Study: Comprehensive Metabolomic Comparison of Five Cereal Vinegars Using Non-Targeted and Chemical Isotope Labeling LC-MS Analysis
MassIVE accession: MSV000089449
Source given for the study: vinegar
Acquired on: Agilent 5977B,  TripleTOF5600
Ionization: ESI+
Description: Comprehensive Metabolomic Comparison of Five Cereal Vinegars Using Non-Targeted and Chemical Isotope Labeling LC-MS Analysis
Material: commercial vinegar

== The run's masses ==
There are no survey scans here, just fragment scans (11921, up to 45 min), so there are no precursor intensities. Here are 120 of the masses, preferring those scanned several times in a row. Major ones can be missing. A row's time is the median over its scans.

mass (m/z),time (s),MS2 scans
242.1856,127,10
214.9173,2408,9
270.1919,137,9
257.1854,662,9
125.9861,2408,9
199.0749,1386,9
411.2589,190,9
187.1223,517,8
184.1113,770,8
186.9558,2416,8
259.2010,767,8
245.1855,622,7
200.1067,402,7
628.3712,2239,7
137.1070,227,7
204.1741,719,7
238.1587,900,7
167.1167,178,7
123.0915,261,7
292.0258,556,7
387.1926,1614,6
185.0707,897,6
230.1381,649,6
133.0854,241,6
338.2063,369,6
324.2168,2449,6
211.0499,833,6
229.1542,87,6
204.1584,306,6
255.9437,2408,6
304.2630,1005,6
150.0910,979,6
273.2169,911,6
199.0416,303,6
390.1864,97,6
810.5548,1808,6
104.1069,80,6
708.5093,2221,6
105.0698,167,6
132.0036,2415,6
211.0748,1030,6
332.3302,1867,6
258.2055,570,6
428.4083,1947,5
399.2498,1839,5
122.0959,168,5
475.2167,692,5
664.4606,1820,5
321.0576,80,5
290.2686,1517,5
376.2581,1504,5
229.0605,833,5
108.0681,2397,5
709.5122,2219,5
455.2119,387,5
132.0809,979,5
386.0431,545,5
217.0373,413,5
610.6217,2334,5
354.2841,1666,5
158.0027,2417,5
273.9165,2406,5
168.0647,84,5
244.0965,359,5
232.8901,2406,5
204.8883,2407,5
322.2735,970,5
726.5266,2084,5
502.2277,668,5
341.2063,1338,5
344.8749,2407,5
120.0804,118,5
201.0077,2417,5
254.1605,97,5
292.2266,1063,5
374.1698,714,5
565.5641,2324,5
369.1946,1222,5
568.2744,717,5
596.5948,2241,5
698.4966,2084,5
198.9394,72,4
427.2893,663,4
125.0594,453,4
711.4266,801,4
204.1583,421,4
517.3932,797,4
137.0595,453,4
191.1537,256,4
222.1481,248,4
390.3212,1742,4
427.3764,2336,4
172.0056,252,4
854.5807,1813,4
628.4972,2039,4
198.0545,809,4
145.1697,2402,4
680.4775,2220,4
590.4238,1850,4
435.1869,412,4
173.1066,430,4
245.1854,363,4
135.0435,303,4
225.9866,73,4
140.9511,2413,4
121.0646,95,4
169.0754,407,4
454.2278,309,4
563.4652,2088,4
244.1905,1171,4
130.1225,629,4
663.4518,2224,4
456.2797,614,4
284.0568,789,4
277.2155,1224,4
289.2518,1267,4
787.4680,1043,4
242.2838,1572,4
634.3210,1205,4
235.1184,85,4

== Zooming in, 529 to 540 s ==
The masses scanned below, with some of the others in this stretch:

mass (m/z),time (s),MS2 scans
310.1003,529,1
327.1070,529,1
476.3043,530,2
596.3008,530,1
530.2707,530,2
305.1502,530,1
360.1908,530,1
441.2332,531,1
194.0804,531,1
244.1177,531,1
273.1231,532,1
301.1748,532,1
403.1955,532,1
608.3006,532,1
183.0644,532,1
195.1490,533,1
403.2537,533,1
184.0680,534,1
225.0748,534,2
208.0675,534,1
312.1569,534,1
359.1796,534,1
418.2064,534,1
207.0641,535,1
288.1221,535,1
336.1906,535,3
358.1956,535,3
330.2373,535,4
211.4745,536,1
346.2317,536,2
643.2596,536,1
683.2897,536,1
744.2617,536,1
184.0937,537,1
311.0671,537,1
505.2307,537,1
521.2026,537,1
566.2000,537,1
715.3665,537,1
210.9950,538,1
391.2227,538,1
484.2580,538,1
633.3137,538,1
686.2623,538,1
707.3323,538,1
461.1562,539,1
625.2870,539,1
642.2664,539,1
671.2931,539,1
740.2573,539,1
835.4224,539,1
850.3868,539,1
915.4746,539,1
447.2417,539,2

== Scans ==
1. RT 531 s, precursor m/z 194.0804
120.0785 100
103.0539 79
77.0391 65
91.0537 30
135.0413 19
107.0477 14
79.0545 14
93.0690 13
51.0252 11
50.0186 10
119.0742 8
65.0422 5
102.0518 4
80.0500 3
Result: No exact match. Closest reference: N-acetylphenylalanine, CC(=O)NC(Cc1ccccc1)C(=O)O ([M+H]+ 208.0968), shifted by -14.0157 (-CH2). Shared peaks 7, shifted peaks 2. That gives C10H11NO3 ([M+H]+). Reads as one CH2 fewer (demethylated form or lower homolog). Treat the relationship as a lead only.
Peak formulas, by exact mass: 103.0539: C8H7+ (loss of C2H5NO3) | 93.0690: C7H9+ (loss of C3H3NO3) | 91.0537: C7H7+ (loss of C3H5NO3) | 79.0545: C6H7+ (loss of C4H5NO3) | 77.0391: C6H5+ (loss of C4H7NO3)

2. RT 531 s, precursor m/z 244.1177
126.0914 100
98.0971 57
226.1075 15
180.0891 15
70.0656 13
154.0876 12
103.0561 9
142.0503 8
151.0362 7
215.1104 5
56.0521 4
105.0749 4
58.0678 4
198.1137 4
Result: Likely formula C11H17NO5 ([M+H]+, ion C11H18NO5+). Likely class: Carboxylic acids and derivatives.
Possible structures for C11H17NO5 [M+H]+ (probability): CC(OC(=O)CN1CCCCCC1=O)C(=O)O (in silico), p=7% | (2-oxoazepan-1-yl)methyl (E)-4,4-dihydroxybut-2-enoate, O=C(C=CC(O)O)OCN1CCCCCC1=O, p=3% | not listed, p=90%
Peak formulas, by exact mass: 226.1075: C11H16NO4+ (loss of H2O) | 142.0503: C6H8NO3+ (loss of C5H10O2) | 126.0914: C7H12NO+ (loss of C4H6O4) | 98.0971: C6H12N+ (loss of C5H6O5) | 70.0656: C4H8N+ (loss of C7H10O5)

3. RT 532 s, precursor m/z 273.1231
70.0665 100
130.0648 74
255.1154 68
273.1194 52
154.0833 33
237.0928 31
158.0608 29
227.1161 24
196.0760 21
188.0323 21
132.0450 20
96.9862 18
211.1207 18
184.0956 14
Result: Likely formula C15H16N2O3 ([M+H]+, ion C15H17N2O3+).

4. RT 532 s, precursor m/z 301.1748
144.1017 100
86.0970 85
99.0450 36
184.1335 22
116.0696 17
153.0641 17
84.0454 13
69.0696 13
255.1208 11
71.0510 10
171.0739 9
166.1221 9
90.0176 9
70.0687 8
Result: Ion formula probably C14H25N2O5+. Likely class: Carboxylic acids and derivatives.
Peak formulas, by exact mass: 184.1335: C10H18NO2+ (loss of C4H7NO3) | 166.1221: C10H16NO+ (loss of C4H9NO4) | 144.1017: C7H14NO2+ (loss of C7H11NO3) | 116.0696: C5H10NO2+ (loss of C9H15NO3) | 99.0450: C5H7O2+ | 90.0176: C2H4NO3+ | 86.0970: C5H12N+ | 84.0454: C4H6NO+ | 69.0696: C5H9+

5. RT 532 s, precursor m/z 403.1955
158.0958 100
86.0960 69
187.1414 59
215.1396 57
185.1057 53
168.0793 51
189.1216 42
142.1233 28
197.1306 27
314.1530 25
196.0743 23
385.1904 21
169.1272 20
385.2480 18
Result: Small ions: 142.1233 C8H16NO+, 86.0960 C5H12N+. Formula: undetermined. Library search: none.

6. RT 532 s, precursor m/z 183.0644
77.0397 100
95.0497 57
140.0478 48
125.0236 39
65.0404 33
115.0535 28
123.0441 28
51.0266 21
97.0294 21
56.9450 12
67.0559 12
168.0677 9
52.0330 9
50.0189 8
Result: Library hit: Syringaldehyde; C9H10O4; [M+H]+; COc1cc(C=O)cc(OC)c1O. Alternative with the same formula: Methyl vanillate (COC(=O)c1ccc(O)c(OC)c1). (Benzenoids / Phenols).
Peak formulas, by exact mass: 140.0478: C7H8O3+• | 125.0236: C6H5O3+ (loss of C3H6O) | 123.0441: C7H7O2+ (loss of C2H4O2) | 97.0294: C5H5O2+ (loss of C4H6O2) | 95.0497: C6H7O+ (loss of C3H4O3) | 77.0397: C6H5+ (loss of C3H6O4)

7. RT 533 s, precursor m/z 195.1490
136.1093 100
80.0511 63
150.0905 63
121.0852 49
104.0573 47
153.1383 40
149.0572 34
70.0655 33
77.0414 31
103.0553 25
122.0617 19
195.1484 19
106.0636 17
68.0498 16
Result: Ion formula C11H19N2O+; adduct and structure open. A better scan would help confirm this. Some main peaks are unassigned, so the spectrum may be mixed.

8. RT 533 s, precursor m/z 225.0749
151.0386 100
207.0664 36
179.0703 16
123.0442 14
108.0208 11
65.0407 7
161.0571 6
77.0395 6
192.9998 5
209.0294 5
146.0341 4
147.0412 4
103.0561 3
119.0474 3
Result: Likely formula C11H12O5 ([M+H]+, ion C11H13O5+). Likely class: Organooxygen compounds.
Possible structures for C11H12O5 [M+H]+ (probability): 4-(4-hydroxy-3-methoxyphenyl)-4-oxobutanoic acid, COc1cc(C(=O)CCC(=O)O)ccc1O, p=10% | not listed, p=90%
Peak formulas, by exact mass: 207.0664: C11H11O4+ (loss of H2O) | 179.0703: C10H11O3+ (loss of CH2O2) | 151.0386: C8H7O3+ (loss of C3H6O2) | 123.0442: C7H7O2+ (loss of C4H6O3) | 108.0208: C6H4O2+• | 77.0395: C6H5+ (loss of C5H8O5)

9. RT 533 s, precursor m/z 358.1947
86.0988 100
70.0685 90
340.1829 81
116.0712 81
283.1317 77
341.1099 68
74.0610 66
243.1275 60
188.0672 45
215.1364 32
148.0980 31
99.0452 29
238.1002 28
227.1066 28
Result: Small ions: 116.0712 C5H10NO2+, 99.0452 C5H7O2+, 74.0610 C3H8NO+. Formula: undetermined. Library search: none.

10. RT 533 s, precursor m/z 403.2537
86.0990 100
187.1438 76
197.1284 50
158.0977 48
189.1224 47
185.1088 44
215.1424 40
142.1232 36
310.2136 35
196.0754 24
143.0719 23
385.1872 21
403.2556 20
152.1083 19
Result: Small ions: 152.1083 C9H14NO+, 142.1232 C8H16NO+. Formula: undetermined. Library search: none.

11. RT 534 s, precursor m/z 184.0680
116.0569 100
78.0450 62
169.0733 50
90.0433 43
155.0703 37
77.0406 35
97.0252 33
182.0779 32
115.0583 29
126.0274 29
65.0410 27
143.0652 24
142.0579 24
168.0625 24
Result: Ion formula C9H11O4+; adduct and structure open. What was isolated is the M+1 isotope of that ion.

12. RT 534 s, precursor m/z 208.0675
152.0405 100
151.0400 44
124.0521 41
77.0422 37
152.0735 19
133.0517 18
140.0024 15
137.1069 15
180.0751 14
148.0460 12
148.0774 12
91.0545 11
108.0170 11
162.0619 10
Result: Neutral losses: C2H4O2 to 148.0460. Formula: undetermined. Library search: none.

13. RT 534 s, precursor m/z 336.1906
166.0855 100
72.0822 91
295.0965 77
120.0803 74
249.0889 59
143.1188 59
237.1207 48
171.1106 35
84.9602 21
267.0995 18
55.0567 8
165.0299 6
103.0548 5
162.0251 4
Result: [M+H]+ of C17H25N3O4; a weak lead is Val-Ala-Phe, CC(NC(=O)C(N)C(C)C)C(=O)NC(Cc1ccccc1)C(=O)O or something close to it. Likely class: Polypeptides.
Possible structures for C17H25N3O4 [M+H]+ (probability): Val-Ala-Phe, CC(NC(=O)C(N)C(C)C)C(=O)NC(Cc1ccccc1)C(=O)O, p=41% | not listed, p=59%
Peak formulas, by exact mass: 249.0889: C12H13N2O4+ (loss of C5H13N) | 166.0855: C9H12NO2+ (loss of C8H14N2O2) | 165.0299: C7H5N2O3+ (loss of C10H21NO) | 143.1188: C7H15N2O+ (loss of C10H11NO3) | 120.0803: C8H10N+ | 103.0548: C8H7+

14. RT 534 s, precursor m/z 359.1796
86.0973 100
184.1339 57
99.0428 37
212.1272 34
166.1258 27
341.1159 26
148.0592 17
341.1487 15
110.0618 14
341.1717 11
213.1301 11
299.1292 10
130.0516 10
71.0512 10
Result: Ion formula probably C16H27N2O7+.
Peak formulas, by exact mass: 341.1717: C16H25N2O6+ (loss of H2O) | 341.1487: C16H23NO7+• | 212.1272: C11H18NO3+ (loss of C5H9NO4) | 184.1339: C10H18NO2+ (loss of C6H9NO5) | 130.0516: C8H6N2+• | 86.0973: C5H12N+

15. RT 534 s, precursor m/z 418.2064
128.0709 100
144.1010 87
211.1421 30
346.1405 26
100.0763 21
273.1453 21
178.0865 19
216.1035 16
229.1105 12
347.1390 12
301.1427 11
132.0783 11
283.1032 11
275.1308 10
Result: Small ions: 100.0763 C5H10NO+. Formula: undetermined. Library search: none.

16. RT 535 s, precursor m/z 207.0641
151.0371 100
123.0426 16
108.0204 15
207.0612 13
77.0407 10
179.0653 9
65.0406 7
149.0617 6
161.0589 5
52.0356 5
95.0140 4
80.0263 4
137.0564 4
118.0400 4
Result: Elutes with scan 8, and the two masses fit one molecule, C11H12O5, as [M+H]+ there and [M+H-H2O]+ here. The ion is then C11H11O4+.

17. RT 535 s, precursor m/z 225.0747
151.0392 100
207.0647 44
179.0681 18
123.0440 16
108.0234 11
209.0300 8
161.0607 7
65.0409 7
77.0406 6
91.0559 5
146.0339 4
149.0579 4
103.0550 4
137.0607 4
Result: Likely formula C11H12O5 ([M+H]+, ion C11H13O5+). Likely class: Organooxygen compounds.
Possible structures for C11H12O5 [M+H]+ (probability): 4-(4-hydroxy-3-methoxyphenyl)-4-oxobutanoic acid, COc1cc(C(=O)CCC(=O)O)ccc1O, p=10% | not listed, p=90%
Peak formulas, by exact mass: 207.0647: C11H11O4+ (loss of H2O) | 161.0607: C10H9O2+ (loss of CH2O2 + H2O) | 151.0392: C8H7O3+ (loss of C3H6O2) | 123.0440: C7H7O2+ (loss of C4H6O3)

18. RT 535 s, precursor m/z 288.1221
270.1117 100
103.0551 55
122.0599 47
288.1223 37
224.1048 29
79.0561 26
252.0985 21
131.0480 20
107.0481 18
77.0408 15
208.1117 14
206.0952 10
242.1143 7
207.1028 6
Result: Likely formula C16H17NO4 ([M+H]+, ion C16H18NO4+).
Peak formulas, by exact mass: 288.1223: C16H18NO4+ (precursor) | 270.1117: C16H16NO3+ (loss of H2O) | 224.1048: C12H16O4+• | 208.1117: C15H14N+ (loss of CH4O4) | 207.1028: C12H15O3+ (loss of C4H3NO) | 206.0952: C15H12N+ | 122.0599: C7H8NO+ (loss of C9H10O3) | 107.0481: C7H7O+ (loss of C9H11NO3) | 103.0551: C8H7+ (loss of C8H11NO4)

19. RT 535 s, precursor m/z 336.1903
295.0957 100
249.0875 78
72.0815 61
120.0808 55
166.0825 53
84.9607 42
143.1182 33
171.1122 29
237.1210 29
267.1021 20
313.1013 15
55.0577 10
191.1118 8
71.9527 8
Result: Ion formula C17H26N3O4+; adduct and structure open. Likely class: Polypeptides.
Peak formulas, by exact mass: 249.0875: C12H13N2O4+ (loss of C5H13N) | 171.1122: C8H15N2O2+ (loss of C9H11NO2) | 166.0825: C4H12N3O4+ (loss of C13H14) | 143.1182: C7H15N2O+ (loss of C10H11NO3) | 120.0808: C8H10N+ | 72.0815: C4H10N+

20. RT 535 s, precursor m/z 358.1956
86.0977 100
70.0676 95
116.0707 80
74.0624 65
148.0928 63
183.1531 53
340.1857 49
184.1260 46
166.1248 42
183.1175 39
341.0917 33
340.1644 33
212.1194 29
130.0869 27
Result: Ion formula probably C16H28N3O6+.

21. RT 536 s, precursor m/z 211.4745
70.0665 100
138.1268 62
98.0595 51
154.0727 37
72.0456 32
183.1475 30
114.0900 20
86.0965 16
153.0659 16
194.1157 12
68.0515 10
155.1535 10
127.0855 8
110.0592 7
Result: Formula: undetermined. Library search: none.

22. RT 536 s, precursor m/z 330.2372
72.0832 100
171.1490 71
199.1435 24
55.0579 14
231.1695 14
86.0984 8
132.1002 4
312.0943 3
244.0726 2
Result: Ion formula probably C16H32N3O4+. The call may need more than this one scan. Some main peaks are unassigned, so the spectrum may be mixed.

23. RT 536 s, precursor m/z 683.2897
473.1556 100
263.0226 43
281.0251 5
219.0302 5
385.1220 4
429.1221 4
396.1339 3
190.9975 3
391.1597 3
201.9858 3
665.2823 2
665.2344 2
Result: Ranked ion formulas (unconfirmed): C34H43N4O11+, score 0.14. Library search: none.

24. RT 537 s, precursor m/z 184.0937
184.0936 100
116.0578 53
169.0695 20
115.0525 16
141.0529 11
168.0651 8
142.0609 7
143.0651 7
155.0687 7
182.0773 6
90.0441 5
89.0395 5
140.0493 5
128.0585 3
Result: Formula: undetermined. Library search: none.

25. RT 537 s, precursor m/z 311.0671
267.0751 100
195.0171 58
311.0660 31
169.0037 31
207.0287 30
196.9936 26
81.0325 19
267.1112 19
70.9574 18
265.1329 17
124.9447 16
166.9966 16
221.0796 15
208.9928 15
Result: Formula: undetermined. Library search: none.

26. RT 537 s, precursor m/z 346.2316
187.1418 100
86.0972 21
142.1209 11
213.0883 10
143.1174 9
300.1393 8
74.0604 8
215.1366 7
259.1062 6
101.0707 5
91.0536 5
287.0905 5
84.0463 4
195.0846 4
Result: Small ions: 101.0707 C4H9N2O+, 86.0972 C5H12N+, 74.0604 C3H8NO+. Formula: undetermined. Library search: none.

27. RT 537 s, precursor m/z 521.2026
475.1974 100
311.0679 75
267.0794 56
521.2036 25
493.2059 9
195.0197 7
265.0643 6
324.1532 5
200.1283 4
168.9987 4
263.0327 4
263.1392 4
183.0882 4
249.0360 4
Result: Neutral losses: CH2O2 to 475.1974. Ranked ion formulas (unconfirmed): C27H29N4O7+, score 0.29. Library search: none.

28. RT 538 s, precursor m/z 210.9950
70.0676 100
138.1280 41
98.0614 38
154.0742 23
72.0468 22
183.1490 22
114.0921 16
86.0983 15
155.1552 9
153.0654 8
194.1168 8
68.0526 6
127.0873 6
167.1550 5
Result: Formula: undetermined. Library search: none.

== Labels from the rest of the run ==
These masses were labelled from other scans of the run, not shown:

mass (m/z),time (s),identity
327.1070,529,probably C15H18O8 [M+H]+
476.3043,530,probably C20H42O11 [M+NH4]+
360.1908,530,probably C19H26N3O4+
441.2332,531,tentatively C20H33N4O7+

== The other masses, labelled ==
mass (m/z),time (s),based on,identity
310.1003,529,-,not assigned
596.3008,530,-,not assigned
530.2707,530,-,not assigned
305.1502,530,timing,probably [M+NH4]+ of the molecule that gives 288.1221 (C16H17NO4)
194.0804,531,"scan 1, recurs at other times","probably C10H11NO3 [M+H]+ (perhaps background, or a peak's tail)"
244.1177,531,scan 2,probably C11H17NO5 [M+H]+
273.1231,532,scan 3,probably C15H16N2O3 [M+H]+
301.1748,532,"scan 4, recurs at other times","tentatively C14H25N2O5+ (perhaps background, or a peak's tail)"
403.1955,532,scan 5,not assigned
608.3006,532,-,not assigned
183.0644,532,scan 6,"putatively Syringaldehyde or an isomer, C9H10O4 [M+H]+"
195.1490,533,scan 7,probably C11H19N2O+ (the spectrum may be mixed)
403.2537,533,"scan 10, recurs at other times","not assigned (perhaps background, or a peak's tail)"
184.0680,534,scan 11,perhaps an isotope peak of C9H11O4+
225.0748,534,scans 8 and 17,probably C11H12O5 [M+H]+
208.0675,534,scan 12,not assigned
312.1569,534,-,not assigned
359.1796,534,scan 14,tentatively C16H27N2O7+
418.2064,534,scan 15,not assigned
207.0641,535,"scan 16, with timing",probably [M+H-H2O]+ of the molecule that gives 225.0748 (C11H12O5)
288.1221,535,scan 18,probably C16H17NO4 [M+H]+
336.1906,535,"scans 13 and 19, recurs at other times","tentatively Val-Ala-Phe or an isomer, C17H25N3O4 [M+H]+ (perhaps background, or a peak's tail)"
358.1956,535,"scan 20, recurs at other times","tentatively C16H28N3O6+ (perhaps background, or a peak's tail)"
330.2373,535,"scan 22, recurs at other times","tentatively C16H32N3O4+ (the spectrum may be mixed) (perhaps background, or a peak's tail)"
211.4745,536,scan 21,not assigned
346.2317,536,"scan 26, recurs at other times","not assigned (perhaps background, or a peak's tail)"
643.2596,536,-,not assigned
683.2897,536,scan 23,not assigned
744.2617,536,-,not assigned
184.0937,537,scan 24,not assigned
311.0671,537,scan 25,not assigned
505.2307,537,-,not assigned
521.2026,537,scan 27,not assigned
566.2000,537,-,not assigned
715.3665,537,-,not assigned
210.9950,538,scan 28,not assigned
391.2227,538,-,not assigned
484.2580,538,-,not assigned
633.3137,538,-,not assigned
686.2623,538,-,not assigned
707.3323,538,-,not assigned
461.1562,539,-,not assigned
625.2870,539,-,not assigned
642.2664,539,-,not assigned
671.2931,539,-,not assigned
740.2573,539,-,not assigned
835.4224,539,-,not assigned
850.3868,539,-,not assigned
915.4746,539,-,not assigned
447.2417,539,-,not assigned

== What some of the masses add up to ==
- At 534 s, 2 masses probably come from one molecule, C11H12O5: 225.0748 [M+H]+ and 207.0641 [M+H-H2O]+.
- At 535 s, 2 masses probably come from one molecule, C16H17NO4: 288.1221 [M+H]+ and 305.1502 [M+NH4]+.